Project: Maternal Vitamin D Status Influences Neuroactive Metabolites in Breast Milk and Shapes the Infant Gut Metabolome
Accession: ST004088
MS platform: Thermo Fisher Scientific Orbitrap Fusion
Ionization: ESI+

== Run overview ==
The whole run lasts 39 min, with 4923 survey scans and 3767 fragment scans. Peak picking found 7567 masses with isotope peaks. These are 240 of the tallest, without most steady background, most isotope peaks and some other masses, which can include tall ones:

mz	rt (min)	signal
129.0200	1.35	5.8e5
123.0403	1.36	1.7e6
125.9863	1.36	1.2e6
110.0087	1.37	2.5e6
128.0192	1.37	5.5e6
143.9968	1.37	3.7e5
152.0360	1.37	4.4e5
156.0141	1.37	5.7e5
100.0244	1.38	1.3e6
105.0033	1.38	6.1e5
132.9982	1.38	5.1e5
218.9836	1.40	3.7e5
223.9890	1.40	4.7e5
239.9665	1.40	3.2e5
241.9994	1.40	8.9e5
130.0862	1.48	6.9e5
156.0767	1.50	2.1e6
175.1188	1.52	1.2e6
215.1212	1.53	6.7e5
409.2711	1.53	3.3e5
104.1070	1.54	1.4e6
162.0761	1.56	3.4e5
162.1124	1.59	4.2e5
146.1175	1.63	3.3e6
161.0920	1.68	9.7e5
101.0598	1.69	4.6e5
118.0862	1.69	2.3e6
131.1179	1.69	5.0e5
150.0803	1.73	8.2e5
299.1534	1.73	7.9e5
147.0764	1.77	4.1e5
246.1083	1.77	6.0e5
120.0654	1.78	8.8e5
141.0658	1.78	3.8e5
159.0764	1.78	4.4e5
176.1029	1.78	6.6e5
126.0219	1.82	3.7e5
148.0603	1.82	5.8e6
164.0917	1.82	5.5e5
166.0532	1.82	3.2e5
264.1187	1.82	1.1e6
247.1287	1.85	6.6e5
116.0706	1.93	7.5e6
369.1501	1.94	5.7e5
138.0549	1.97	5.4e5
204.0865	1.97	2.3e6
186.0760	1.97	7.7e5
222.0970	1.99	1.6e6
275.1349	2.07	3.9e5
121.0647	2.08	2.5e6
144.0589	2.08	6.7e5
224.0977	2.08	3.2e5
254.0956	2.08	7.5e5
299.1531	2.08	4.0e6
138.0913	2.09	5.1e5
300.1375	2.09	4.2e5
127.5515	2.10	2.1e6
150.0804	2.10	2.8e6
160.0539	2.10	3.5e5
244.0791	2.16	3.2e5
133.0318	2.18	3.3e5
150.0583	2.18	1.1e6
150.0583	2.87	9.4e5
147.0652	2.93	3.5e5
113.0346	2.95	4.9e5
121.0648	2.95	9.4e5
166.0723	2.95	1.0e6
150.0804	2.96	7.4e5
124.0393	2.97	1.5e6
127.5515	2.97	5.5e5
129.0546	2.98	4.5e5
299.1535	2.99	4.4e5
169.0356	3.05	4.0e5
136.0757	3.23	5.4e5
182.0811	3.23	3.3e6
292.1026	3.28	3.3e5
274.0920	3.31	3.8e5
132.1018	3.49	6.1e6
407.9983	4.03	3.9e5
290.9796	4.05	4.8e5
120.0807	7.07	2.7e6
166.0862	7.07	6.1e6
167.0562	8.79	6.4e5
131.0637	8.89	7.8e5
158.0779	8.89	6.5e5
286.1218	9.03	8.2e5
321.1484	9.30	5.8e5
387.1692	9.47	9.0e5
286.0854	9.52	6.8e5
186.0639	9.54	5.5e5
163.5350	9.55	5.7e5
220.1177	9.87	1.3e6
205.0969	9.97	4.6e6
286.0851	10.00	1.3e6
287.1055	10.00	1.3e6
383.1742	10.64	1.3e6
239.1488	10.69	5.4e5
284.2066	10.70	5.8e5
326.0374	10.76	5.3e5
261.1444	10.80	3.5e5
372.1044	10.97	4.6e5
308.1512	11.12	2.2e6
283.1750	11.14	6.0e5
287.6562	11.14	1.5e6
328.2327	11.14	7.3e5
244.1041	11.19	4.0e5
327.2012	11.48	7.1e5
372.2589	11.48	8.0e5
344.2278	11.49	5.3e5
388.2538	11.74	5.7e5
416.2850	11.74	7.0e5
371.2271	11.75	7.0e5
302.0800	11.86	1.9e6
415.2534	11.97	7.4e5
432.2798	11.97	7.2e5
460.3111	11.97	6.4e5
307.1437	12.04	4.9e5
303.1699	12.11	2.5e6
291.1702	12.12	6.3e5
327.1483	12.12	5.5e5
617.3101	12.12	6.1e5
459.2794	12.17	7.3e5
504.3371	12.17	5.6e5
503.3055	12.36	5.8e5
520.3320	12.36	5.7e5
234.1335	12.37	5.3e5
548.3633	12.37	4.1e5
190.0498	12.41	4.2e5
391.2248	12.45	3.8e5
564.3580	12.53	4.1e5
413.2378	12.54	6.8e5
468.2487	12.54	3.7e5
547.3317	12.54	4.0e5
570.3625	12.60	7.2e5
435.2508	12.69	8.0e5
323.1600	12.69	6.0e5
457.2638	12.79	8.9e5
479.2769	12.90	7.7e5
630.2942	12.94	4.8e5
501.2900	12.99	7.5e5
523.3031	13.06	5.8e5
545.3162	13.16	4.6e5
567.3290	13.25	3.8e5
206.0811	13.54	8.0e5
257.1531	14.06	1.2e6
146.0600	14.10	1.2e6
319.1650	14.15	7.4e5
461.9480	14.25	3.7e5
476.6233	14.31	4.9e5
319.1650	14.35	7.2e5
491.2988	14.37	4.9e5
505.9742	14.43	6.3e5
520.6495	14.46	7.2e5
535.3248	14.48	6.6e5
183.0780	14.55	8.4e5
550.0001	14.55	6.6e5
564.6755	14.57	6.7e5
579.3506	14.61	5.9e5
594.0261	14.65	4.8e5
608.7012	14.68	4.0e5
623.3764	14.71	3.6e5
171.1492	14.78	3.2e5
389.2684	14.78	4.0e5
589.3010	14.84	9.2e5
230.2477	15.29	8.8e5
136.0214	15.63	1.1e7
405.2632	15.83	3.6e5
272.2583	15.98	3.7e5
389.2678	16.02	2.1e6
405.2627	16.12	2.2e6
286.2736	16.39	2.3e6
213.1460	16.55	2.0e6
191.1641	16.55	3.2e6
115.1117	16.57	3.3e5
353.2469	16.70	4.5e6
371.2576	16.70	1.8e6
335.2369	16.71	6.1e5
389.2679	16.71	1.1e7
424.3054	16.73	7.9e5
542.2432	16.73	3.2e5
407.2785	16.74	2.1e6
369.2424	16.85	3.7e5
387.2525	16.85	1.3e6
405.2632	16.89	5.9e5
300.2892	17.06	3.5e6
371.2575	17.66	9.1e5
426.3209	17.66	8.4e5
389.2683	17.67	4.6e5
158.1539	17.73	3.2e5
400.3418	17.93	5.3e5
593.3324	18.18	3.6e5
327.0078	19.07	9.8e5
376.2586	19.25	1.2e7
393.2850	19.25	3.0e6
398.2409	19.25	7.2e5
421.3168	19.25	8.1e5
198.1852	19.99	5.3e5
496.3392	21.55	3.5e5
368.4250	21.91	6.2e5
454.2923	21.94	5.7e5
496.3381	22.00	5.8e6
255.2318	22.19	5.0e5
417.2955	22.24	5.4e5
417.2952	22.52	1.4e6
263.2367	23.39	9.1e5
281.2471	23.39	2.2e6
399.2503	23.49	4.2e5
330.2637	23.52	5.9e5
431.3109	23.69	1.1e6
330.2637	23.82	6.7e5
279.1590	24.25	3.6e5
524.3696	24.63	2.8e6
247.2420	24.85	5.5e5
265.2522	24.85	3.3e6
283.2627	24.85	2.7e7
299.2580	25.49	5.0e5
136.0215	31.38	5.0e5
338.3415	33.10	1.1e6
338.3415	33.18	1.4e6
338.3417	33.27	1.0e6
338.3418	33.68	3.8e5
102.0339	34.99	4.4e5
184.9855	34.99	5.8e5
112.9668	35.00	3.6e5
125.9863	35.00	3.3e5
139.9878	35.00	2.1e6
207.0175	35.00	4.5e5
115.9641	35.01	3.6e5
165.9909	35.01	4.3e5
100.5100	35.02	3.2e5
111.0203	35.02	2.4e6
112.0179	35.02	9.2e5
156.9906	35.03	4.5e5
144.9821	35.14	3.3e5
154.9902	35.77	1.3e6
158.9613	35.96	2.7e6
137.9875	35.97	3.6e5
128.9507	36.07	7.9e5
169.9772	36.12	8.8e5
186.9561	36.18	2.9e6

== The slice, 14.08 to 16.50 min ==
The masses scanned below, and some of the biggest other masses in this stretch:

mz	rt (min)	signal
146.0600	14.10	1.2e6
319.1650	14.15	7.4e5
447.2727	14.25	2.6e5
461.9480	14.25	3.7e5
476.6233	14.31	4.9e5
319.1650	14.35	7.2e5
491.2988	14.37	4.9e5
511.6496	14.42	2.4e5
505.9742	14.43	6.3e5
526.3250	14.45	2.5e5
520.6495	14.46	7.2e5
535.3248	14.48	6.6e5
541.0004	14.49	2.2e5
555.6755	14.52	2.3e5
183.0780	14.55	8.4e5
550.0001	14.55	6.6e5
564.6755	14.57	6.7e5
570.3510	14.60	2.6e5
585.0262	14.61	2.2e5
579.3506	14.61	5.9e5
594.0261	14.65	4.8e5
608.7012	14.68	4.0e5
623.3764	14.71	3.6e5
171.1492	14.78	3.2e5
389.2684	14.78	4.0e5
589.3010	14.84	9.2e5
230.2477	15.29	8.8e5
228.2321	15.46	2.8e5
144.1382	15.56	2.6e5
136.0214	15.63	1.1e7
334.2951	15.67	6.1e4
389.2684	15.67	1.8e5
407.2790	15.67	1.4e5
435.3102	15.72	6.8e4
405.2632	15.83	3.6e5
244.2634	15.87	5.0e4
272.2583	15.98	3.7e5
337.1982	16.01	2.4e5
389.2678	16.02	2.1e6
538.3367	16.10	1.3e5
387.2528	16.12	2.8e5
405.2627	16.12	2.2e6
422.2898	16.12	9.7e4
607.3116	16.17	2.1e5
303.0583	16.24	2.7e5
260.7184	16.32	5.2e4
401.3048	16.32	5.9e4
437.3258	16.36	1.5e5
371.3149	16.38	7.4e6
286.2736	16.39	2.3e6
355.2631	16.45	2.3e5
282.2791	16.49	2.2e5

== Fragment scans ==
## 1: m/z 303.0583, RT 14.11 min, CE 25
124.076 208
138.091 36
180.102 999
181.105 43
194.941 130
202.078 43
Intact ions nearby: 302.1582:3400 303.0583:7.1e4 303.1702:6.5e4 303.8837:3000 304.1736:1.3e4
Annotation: Likely inorganic or metal-containing ion. A better scan would help confirm this.

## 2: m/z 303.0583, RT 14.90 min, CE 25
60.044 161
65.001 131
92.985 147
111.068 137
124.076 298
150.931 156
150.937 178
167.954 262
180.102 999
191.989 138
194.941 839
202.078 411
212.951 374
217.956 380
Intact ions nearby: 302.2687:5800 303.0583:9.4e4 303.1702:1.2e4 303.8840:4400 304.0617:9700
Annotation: Likely inorganic or metal-containing ion. A better scan would help confirm this.

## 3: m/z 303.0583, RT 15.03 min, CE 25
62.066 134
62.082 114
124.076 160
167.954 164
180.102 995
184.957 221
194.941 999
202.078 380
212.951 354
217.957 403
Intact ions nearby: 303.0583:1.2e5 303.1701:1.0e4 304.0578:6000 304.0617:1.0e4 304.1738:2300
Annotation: Likely inorganic or metal-containing ion. A better scan would help confirm this.

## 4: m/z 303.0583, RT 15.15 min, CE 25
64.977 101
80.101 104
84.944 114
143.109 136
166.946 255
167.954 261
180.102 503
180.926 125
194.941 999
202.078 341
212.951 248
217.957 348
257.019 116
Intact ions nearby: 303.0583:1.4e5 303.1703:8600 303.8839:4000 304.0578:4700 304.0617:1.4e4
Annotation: Likely inorganic or metal-containing ion.

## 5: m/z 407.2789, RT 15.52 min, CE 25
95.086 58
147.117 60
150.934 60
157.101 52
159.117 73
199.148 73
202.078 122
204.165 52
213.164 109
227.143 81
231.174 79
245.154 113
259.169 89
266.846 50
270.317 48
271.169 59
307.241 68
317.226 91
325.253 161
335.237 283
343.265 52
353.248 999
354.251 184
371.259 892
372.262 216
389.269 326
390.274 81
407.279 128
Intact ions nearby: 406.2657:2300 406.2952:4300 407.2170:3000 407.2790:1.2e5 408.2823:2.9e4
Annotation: [M+H]+ of C24H38O5; probably 3-alpha-7-beta-12-keto, CC(CCC(=O)O)C1CCC2C3C(O)CC4CC(O)CCC4(C)C3CC(=O)C12C or a near isomer. Likely class: Steroids and steroid derivatives.
Peak assignments: 95.086 C7H11+; 147.117 C11H15+; 157.101 C12H13+; 159.117 C12H15+; 199.148 C15H19+; 213.164 C16H21+; 231.174 C16H23O+; 245.154 C16H21O2+; 259.169 C17H23O2+; 307.241 C23H31+; 317.226 C24H29+; 325.253 C23H33O+; 335.237 C24H31O+; 353.248 C24H33O2+; 371.259 C24H35O3+; 389.269 C24H37O4+; 407.279 C24H39O5+ (precursor)
Candidates for C24H38O5 [M+H]+, with the chance of each: 3-alpha-7-beta-12-keto, CC(CCC(=O)O)C1CCC2C3C(O)CC4CC(O)CCC4(C)C3CC(=O)C12C (0.27); 3alpha,12beta-Dihydroxy-11-oxo-5beta-cholan-24-oic Acid, CC(CCC(=O)O)C1CCC2C3CCC4CC(O)CCC4(C)C3C(=O)C(O)C12C (0.05); CC(CCC(=O)O)C1CC(=O)C2C3CCC4CC(O)CCC4(C)C3CC(O)C12C (0.04); none of these (0.64)

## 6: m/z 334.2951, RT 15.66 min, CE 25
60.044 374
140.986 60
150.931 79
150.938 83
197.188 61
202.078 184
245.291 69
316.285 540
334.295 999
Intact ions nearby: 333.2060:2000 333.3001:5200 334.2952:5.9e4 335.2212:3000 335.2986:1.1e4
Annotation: Tentative composition C18H40NO4+.
Peak assignments: 60.044 C2H6NO+; 316.285 C18H38NO3+; 334.295 C18H40NO4+ (precursor)

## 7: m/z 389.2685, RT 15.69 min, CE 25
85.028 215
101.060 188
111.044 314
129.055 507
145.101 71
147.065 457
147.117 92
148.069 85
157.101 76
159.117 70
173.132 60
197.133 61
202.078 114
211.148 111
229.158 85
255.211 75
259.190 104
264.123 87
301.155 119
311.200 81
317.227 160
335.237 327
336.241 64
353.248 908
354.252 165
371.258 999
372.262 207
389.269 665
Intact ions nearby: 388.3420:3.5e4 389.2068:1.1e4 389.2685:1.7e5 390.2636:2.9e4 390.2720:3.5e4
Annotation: Comes out with scan 5, and the two masses fit one molecule, C24H38O5, as [M+H]+ there and [M+H-H2O]+ here. The ion is then C24H37O4+.
Peak assignments: 85.028 C4H5O2+; 101.060 C5H9O2+; 111.044 C6H7O2+; 129.055 C6H9O3+; 145.101 C11H13+; 147.065 C6H11O4+; 147.117 C11H15+; 157.101 C12H13+; 159.117 C12H15+; 173.132 C13H17+; 197.133 C15H17+; 211.148 C16H19+; 229.158 C16H21O+; 255.211 C19H27+; 259.190 C14H27O4+; 311.200 C21H27O2+; 317.227 C24H29+; 335.237 C24H31O+; 353.248 C24H33O2+; 371.258 C24H35O3+; 389.269 C24H37O4+ (precursor)

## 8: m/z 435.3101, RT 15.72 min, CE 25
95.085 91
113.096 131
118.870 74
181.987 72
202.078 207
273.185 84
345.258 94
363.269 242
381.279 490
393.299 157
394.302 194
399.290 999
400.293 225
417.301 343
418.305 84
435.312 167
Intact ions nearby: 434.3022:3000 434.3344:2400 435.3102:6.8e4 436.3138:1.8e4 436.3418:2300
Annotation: Ion formula C26H43O5+; adduct and structure open. Likely class: Steroids and steroid derivatives.
Peak assignments: 95.085 C7H11+; 113.096 C7H13O+; 273.185 C18H25O2+; 345.258 C26H33+; 363.269 C26H35O+; 381.279 C26H37O2+; 393.299 C24H41O4+; 399.290 C26H39O3+; 417.301 C26H41O4+; 435.312 C26H43O5+ (precursor)

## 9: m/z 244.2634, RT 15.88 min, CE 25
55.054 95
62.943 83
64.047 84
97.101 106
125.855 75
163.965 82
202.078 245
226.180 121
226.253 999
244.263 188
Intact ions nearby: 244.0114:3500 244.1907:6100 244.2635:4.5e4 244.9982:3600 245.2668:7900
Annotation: C15H34NO+; most likely C15H33NO as [M+H]+. No structure assigned.
Peak assignments: 55.054 C4H7+; 97.101 C7H13+; 226.253 C15H32N+; 244.263 C15H34NO+ (precursor)
Candidates for C15H33NO [M+H]+, with the chance of each: 4-amino-2-methyltetradecan-5-ol, CCCCCCCCCC(O)C(N)CC(C)C (0.11); 4-amino-3-methyltetradecan-5-ol, CCCCCCCCCC(O)C(N)C(C)CC (0.07); none of these (0.82)

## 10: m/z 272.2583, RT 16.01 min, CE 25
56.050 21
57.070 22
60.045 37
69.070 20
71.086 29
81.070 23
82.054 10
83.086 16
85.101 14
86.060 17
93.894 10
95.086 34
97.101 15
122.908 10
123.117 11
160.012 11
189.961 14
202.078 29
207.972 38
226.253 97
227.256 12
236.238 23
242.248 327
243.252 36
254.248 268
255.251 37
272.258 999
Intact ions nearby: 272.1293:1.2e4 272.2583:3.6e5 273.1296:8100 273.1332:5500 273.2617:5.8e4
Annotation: Ion formula C16H34NO2+; adduct and structure open.
Peak assignments: 56.050 C3H6N+; 57.070 C4H9+; 60.045 C2H6NO+; 69.070 C5H9+; 71.086 C5H11+; 81.070 C6H9+; 83.086 C6H11+; 85.101 C6H13+; 86.060 C4H8NO+; 95.086 C7H11+; 97.101 C7H13+; 226.253 C15H32N+; 236.238 C16H30N+; 242.248 C15H32NO+; 254.248 C16H32NO+; 272.258 C16H34NO2+ (precursor)

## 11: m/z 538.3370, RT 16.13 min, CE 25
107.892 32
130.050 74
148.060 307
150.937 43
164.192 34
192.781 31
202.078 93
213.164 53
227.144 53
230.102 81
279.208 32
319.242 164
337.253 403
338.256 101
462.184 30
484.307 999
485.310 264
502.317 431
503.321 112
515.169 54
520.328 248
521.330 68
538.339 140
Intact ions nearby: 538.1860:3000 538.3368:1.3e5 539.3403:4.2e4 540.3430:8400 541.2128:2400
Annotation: [M+H]+ of C29H47NO8; probably Glu-CA, CC(CCC(=O)NC(CCC(=O)O)C(=O)O)C1CCC2C3C(O)CC4CC(O)CCC4(C)C3CC(O)C12C or a near isomer. Likely class: Steroids and steroid derivatives. A better scan would help confirm this.
Peak assignments: 130.050 C5H8NO3+; 148.060 C5H10NO4+; 213.164 C16H21+; 227.144 C16H19O+; 230.102 C10H16NO5+; 484.307 C29H42NO5+; 502.317 C29H44NO6+; 520.328 C29H46NO7+; 538.339 C29H48NO8+ (precursor)
Candidates for C29H47NO8 [M+H]+, with the chance of each: Glu-CA, CC(CCC(=O)NC(CCC(=O)O)C(=O)O)C1CCC2C3C(O)CC4CC(O)CCC4(C)C3CC(O)C12C (0.18); none of these (0.82)

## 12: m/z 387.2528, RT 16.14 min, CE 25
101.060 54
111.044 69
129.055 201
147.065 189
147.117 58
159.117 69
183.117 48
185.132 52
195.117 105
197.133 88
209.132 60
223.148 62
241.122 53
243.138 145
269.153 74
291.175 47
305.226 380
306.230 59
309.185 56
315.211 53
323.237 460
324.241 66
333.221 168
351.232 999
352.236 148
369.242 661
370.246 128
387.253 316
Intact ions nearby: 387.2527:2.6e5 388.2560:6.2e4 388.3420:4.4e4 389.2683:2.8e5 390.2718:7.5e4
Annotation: Ion formula C24H35O4+; adduct and structure open. Likely class: Steroids and steroid derivatives. May be an in-source fragment.
Peak assignments: 101.060 C5H9O2+; 111.044 C6H7O2+; 129.055 C6H9O3+; 147.065 C6H11O4+; 147.117 C11H15+; 159.117 C12H15+; 183.117 C14H15+; 185.132 C14H17+; 195.117 C15H15+; 197.133 C15H17+; 209.132 C16H17+; 223.148 C17H19+; 241.122 C16H17O2+; 243.138 C16H19O2+; 269.153 C18H21O2+; 291.175 C21H23O+; 305.226 C23H29+; 309.185 C21H25O2+; 315.211 C24H27+; 323.237 C23H31O+; 333.221 C24H29O+; 351.232 C24H31O2+; 369.242 C24H33O3+; 387.253 C24H35O4+ (precursor)

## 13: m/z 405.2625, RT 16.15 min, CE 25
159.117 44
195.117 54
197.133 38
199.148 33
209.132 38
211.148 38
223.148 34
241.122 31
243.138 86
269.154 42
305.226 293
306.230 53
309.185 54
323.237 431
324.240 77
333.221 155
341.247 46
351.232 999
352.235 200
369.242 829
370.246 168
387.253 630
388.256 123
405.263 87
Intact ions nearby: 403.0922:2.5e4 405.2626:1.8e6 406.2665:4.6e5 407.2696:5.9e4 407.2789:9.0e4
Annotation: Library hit: 3a-7,12-diketo-cholanic-acid; C24H36O5; [M+H]+; C1(=O)CC2CC(O)CCC2(C)C2CC(=O)C3(C)C(C(C)CCC(=O)O)CCC3C12. Belongs to Lipids and lipid-like molecules > Steroids and steroid derivatives.
Peak assignments: 195.117 C15H15+; 197.133 C15H17+; 199.148 C15H19+; 211.148 C16H19+; 243.138 C16H19O2+; 305.226 C23H29+; 309.185 C21H25O2+; 323.237 C23H31O+; 333.221 C24H29O+; 341.247 C23H33O2+; 351.232 C24H31O2+; 369.242 C24H33O3+; 387.253 C24H35O4+; 405.263 C24H37O5+ (precursor)

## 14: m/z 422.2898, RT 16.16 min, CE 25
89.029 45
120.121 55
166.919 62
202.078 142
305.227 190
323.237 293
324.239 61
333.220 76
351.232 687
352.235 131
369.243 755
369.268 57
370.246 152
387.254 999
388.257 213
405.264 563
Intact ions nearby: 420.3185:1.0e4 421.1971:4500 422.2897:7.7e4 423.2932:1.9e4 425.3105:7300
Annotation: Comes out with scan 13, and the two masses fit one molecule, C24H36O5, as [M+H]+ there and [M+NH4]+ here. [M+NH4]+ of C24H36O5; a weak lead is 3a-7,12-diketo-cholanic-acid, CC(CCC(=O)O)C1CCC2C3C(=O)CC4CC(O)CCC4(C)C3CC(=O)C12C or something close to it. Likely class: Steroids and steroid derivatives.
Peak assignments: 305.227 C23H29+; 323.237 C23H31O+; 333.220 C24H29O+; 351.232 C24H31O2+; 369.243 C24H33O3+; 387.254 C24H35O4+; 405.264 C24H37O5+
Candidates for C24H36O5 [M+NH4]+, with the chance of each: 3a-7,12-diketo-cholanic-acid, CC(CCC(=O)O)C1CCC2C3C(=O)CC4CC(O)CCC4(C)C3CC(=O)C12C (0.22); none of these (0.78)

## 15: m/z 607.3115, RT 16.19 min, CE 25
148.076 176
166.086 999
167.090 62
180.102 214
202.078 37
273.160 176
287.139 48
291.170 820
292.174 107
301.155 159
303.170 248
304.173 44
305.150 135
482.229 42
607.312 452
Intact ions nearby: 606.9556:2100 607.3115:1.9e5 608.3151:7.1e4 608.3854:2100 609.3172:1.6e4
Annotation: C33H43N4O7+; most likely C33H42N4O7 as [M+H]+. No structure assigned. Likely class: Tetrapyrroles and derivatives.
Peak assignments: 148.076 C9H10NO+; 166.086 C9H12NO2+; 180.102 C10H14NO2+; 273.160 C16H21N2O2+; 287.139 C16H19N2O3+; 291.170 C16H23N2O3+; 301.155 C17H21N2O3+; 303.170 C17H23N2O3+; 305.150 C16H21N2O4+; 482.229 C26H32N3O6+; 607.312 C33H43N4O7+ (precursor)

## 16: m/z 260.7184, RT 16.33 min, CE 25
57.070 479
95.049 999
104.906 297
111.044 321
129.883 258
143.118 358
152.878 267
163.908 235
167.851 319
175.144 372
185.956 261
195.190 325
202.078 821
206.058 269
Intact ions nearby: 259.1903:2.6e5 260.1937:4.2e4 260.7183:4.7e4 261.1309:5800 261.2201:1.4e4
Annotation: Low-mass fragments fit 57.070 C4H9+. The spectrum may be mixed.

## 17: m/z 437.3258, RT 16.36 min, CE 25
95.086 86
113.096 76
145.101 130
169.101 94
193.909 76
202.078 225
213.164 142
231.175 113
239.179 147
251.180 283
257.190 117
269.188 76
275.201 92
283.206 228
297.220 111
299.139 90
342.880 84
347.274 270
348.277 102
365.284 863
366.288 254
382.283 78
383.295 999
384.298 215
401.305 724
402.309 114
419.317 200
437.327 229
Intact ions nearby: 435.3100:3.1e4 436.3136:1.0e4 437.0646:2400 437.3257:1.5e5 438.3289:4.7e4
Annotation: C26H45O5+; most likely C26H44O5 as [M+H]+. No structure assigned. Likely class: Steroids and steroid derivatives.
Peak assignments: 95.086 C7H11+; 113.096 C7H13O+; 145.101 C11H13+; 169.101 C13H13+; 213.164 C16H21+; 231.175 C16H23O+; 239.179 C18H23+; 275.201 C18H27O2+; 347.274 C26H35+; 365.284 C26H37O+; 383.295 C26H39O2+; 401.305 C26H41O3+; 419.317 C26H43O4+; 437.327 C26H45O5+ (precursor)

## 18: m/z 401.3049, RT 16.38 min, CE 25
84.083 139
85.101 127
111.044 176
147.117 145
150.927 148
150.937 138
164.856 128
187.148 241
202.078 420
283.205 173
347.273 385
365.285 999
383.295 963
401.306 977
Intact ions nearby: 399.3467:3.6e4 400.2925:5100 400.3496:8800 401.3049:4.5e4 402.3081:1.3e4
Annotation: Comes out with scan 17, and together they fit one molecule, C26H44O5, as [M+H]+ there and [M+H-2H2O]+ here. That would make the ion C26H41O3+.
Peak assignments: 85.101 C6H13+; 111.044 C6H7O2+; 147.117 C11H15+; 187.148 C14H19+; 283.205 C20H27O+; 347.273 C26H35+; 365.285 C26H37O+; 383.295 C26H39O2+; 401.306 C26H41O3+ (precursor)

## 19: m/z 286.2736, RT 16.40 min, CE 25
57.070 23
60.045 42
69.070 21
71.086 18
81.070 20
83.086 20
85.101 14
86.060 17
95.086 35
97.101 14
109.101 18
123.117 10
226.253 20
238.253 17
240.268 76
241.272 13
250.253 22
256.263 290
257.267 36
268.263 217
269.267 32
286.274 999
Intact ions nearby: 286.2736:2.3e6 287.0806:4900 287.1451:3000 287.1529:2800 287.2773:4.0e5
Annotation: C17H36NO2+; most likely C17H35NO2 as [M+H]+. No structure assigned.
Peak assignments: 57.070 C4H9+; 60.045 C2H6NO+; 69.070 C5H9+; 71.086 C5H11+; 81.070 C6H9+; 83.086 C6H11+; 85.101 C6H13+; 86.060 C4H8NO+; 95.086 C7H11+; 97.101 C7H13+; 109.101 C8H13+; 226.253 C15H32N+; 238.253 C16H32N+; 240.268 C16H34N+; 250.253 C17H32N+; 256.263 C16H34NO+; 268.263 C17H34NO+; 286.274 C17H36NO2+ (precursor)
Candidates for C17H35NO2 [M+H]+, with the chance of each: 3-dehydro-15-methylhexadecasphinganine, CC(C)CCCCCCCCCCCC(=O)C(N)CO (0.16); 2-amino-1-hydroxyheptadecan-3-one, CCCCCCCCCCCCCCC(=O)C(N)CO (0.07); none of these (0.77)

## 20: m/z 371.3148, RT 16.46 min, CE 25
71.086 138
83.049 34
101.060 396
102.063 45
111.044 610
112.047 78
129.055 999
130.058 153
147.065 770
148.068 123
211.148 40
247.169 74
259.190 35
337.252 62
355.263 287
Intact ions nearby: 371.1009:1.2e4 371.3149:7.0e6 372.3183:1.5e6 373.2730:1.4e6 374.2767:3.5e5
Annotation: [M+H]+ of C22H42O4. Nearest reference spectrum Di(2-ethylhexyl) adipate, C(=O)(CCCCC(=O)OCC(CC)CCCC)OCC(CC)CCCC; the fit is partial, so an isomer is as likely. Class: Lipids and lipid-like molecules > Fatty Acyls.
Peak assignments: 71.086 C5H11+; 83.049 C5H7O+; 101.060 C5H9O2+; 111.044 C6H7O2+; 129.055 C6H9O3+; 147.065 C6H11O4+; 259.190 C14H27O4+

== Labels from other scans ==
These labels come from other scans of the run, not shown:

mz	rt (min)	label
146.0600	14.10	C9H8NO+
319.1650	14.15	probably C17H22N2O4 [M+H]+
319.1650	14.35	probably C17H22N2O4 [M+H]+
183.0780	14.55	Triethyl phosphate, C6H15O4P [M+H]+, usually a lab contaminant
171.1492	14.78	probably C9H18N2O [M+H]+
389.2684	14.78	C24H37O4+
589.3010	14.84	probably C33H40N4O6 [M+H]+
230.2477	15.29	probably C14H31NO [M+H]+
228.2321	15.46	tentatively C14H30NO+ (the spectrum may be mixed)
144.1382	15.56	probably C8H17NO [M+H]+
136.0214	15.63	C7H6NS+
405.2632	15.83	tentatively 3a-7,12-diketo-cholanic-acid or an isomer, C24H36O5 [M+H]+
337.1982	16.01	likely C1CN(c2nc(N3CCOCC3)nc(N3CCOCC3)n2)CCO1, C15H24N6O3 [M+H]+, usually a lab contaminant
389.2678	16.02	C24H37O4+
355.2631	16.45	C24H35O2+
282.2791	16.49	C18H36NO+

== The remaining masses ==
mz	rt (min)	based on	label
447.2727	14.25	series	likely a PEG-type polymer or detergent, in a series with steps of C2H4O
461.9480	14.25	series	likely a PEG-type polymer or detergent, in a series with steps of C2H4O
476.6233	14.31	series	likely a PEG-type polymer or detergent, in a series with steps of C2H4O
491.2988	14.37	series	likely a PEG-type polymer or detergent, in a series with steps of C2H4O
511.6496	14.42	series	likely a PEG-type polymer or detergent, in a series with steps of C2H4O
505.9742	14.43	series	likely a PEG-type polymer or detergent, in a series with steps of C2H4O
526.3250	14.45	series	likely a PEG-type polymer or detergent, in a series with steps of C2H4O
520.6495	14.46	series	likely a PEG-type polymer or detergent, in a series with steps of C2H4O
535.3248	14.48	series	likely a PEG-type polymer or detergent, in a series with steps of C2H4O
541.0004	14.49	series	likely a PEG-type polymer or detergent, in a series with steps of C2H4O
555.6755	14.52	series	likely a PEG-type polymer or detergent, in a series with steps of C2H4O
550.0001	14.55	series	likely a PEG-type polymer or detergent, in a series with steps of C2H4O
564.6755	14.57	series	likely a PEG-type polymer or detergent, in a series with steps of C2H4O
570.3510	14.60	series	likely a PEG-type polymer or detergent, in a series with steps of C2H4O
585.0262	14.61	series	likely a PEG-type polymer or detergent, in a series with steps of C2H4O
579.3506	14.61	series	likely a PEG-type polymer or detergent, in a series with steps of C2H4O
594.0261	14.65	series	likely a PEG-type polymer or detergent, in a series with steps of C2H4O
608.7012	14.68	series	likely a PEG-type polymer or detergent, in a series with steps of C2H4O
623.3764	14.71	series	likely a PEG-type polymer or detergent, in a series with steps of C2H4O
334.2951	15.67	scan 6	tentatively C18H40NO4+
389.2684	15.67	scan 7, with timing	probably [M+H-H2O]+ of the molecule that gives 407.2790 (likely 3-alpha-7-beta-12-keto or an isomer)
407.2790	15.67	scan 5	likely 3-alpha-7-beta-12-keto or an isomer, C24H38O5 [M+H]+
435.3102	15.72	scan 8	C26H43O5+
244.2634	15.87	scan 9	probably C15H33NO [M+H]+
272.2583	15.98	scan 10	C16H34NO2+
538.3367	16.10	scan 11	likely Glu-CA or an isomer, C29H47NO8 [M+H]+
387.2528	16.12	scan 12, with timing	probably [M+H-H2O]+ of the molecule that gives 405.2627 (putatively 3a-7,12-diketo-cholanic-acid)
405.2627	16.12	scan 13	putatively 3a-7,12-diketo-cholanic-acid, C24H36O5 [M+H]+
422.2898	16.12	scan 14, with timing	probably [M+NH4]+ of the molecule that gives 405.2627 (putatively 3a-7,12-diketo-cholanic-acid)
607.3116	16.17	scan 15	probably C33H42N4O7 [M+H]+
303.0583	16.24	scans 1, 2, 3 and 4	probably an inorganic or metal-containing ion
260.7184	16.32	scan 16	no label
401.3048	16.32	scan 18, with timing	probably [M+H-2H2O]+ of the molecule that gives 437.3258 (C26H44O5)
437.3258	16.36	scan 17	probably C26H44O5 [M+H]+
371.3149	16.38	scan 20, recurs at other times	tentatively Di(2-ethylhexyl) adipate or an isomer, C22H42O4 [M+H]+, usually a lab contaminant (perhaps background, or a peak's tail)
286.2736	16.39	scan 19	probably C17H35NO2 [M+H]+

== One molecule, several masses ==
- At 15.67 min, 2 masses probably come from one molecule, likely 3-alpha-7-beta-12-keto or an isomer (C24H38O5): 407.2790 [M+H]+ and 389.2684 [M+H-H2O]+.
- At 16.12 min, 3 masses probably come from one molecule, putatively 3a-7,12-diketo-cholanic-acid (C24H36O5): 405.2627 [M+H]+, 422.2898 [M+NH4]+ and 387.2528 [M+H-H2O]+.
- At 16.36 min, 2 masses probably come from one molecule, C26H44O5: 437.3258 [M+H]+ and 401.3048 [M+H-2H2O]+.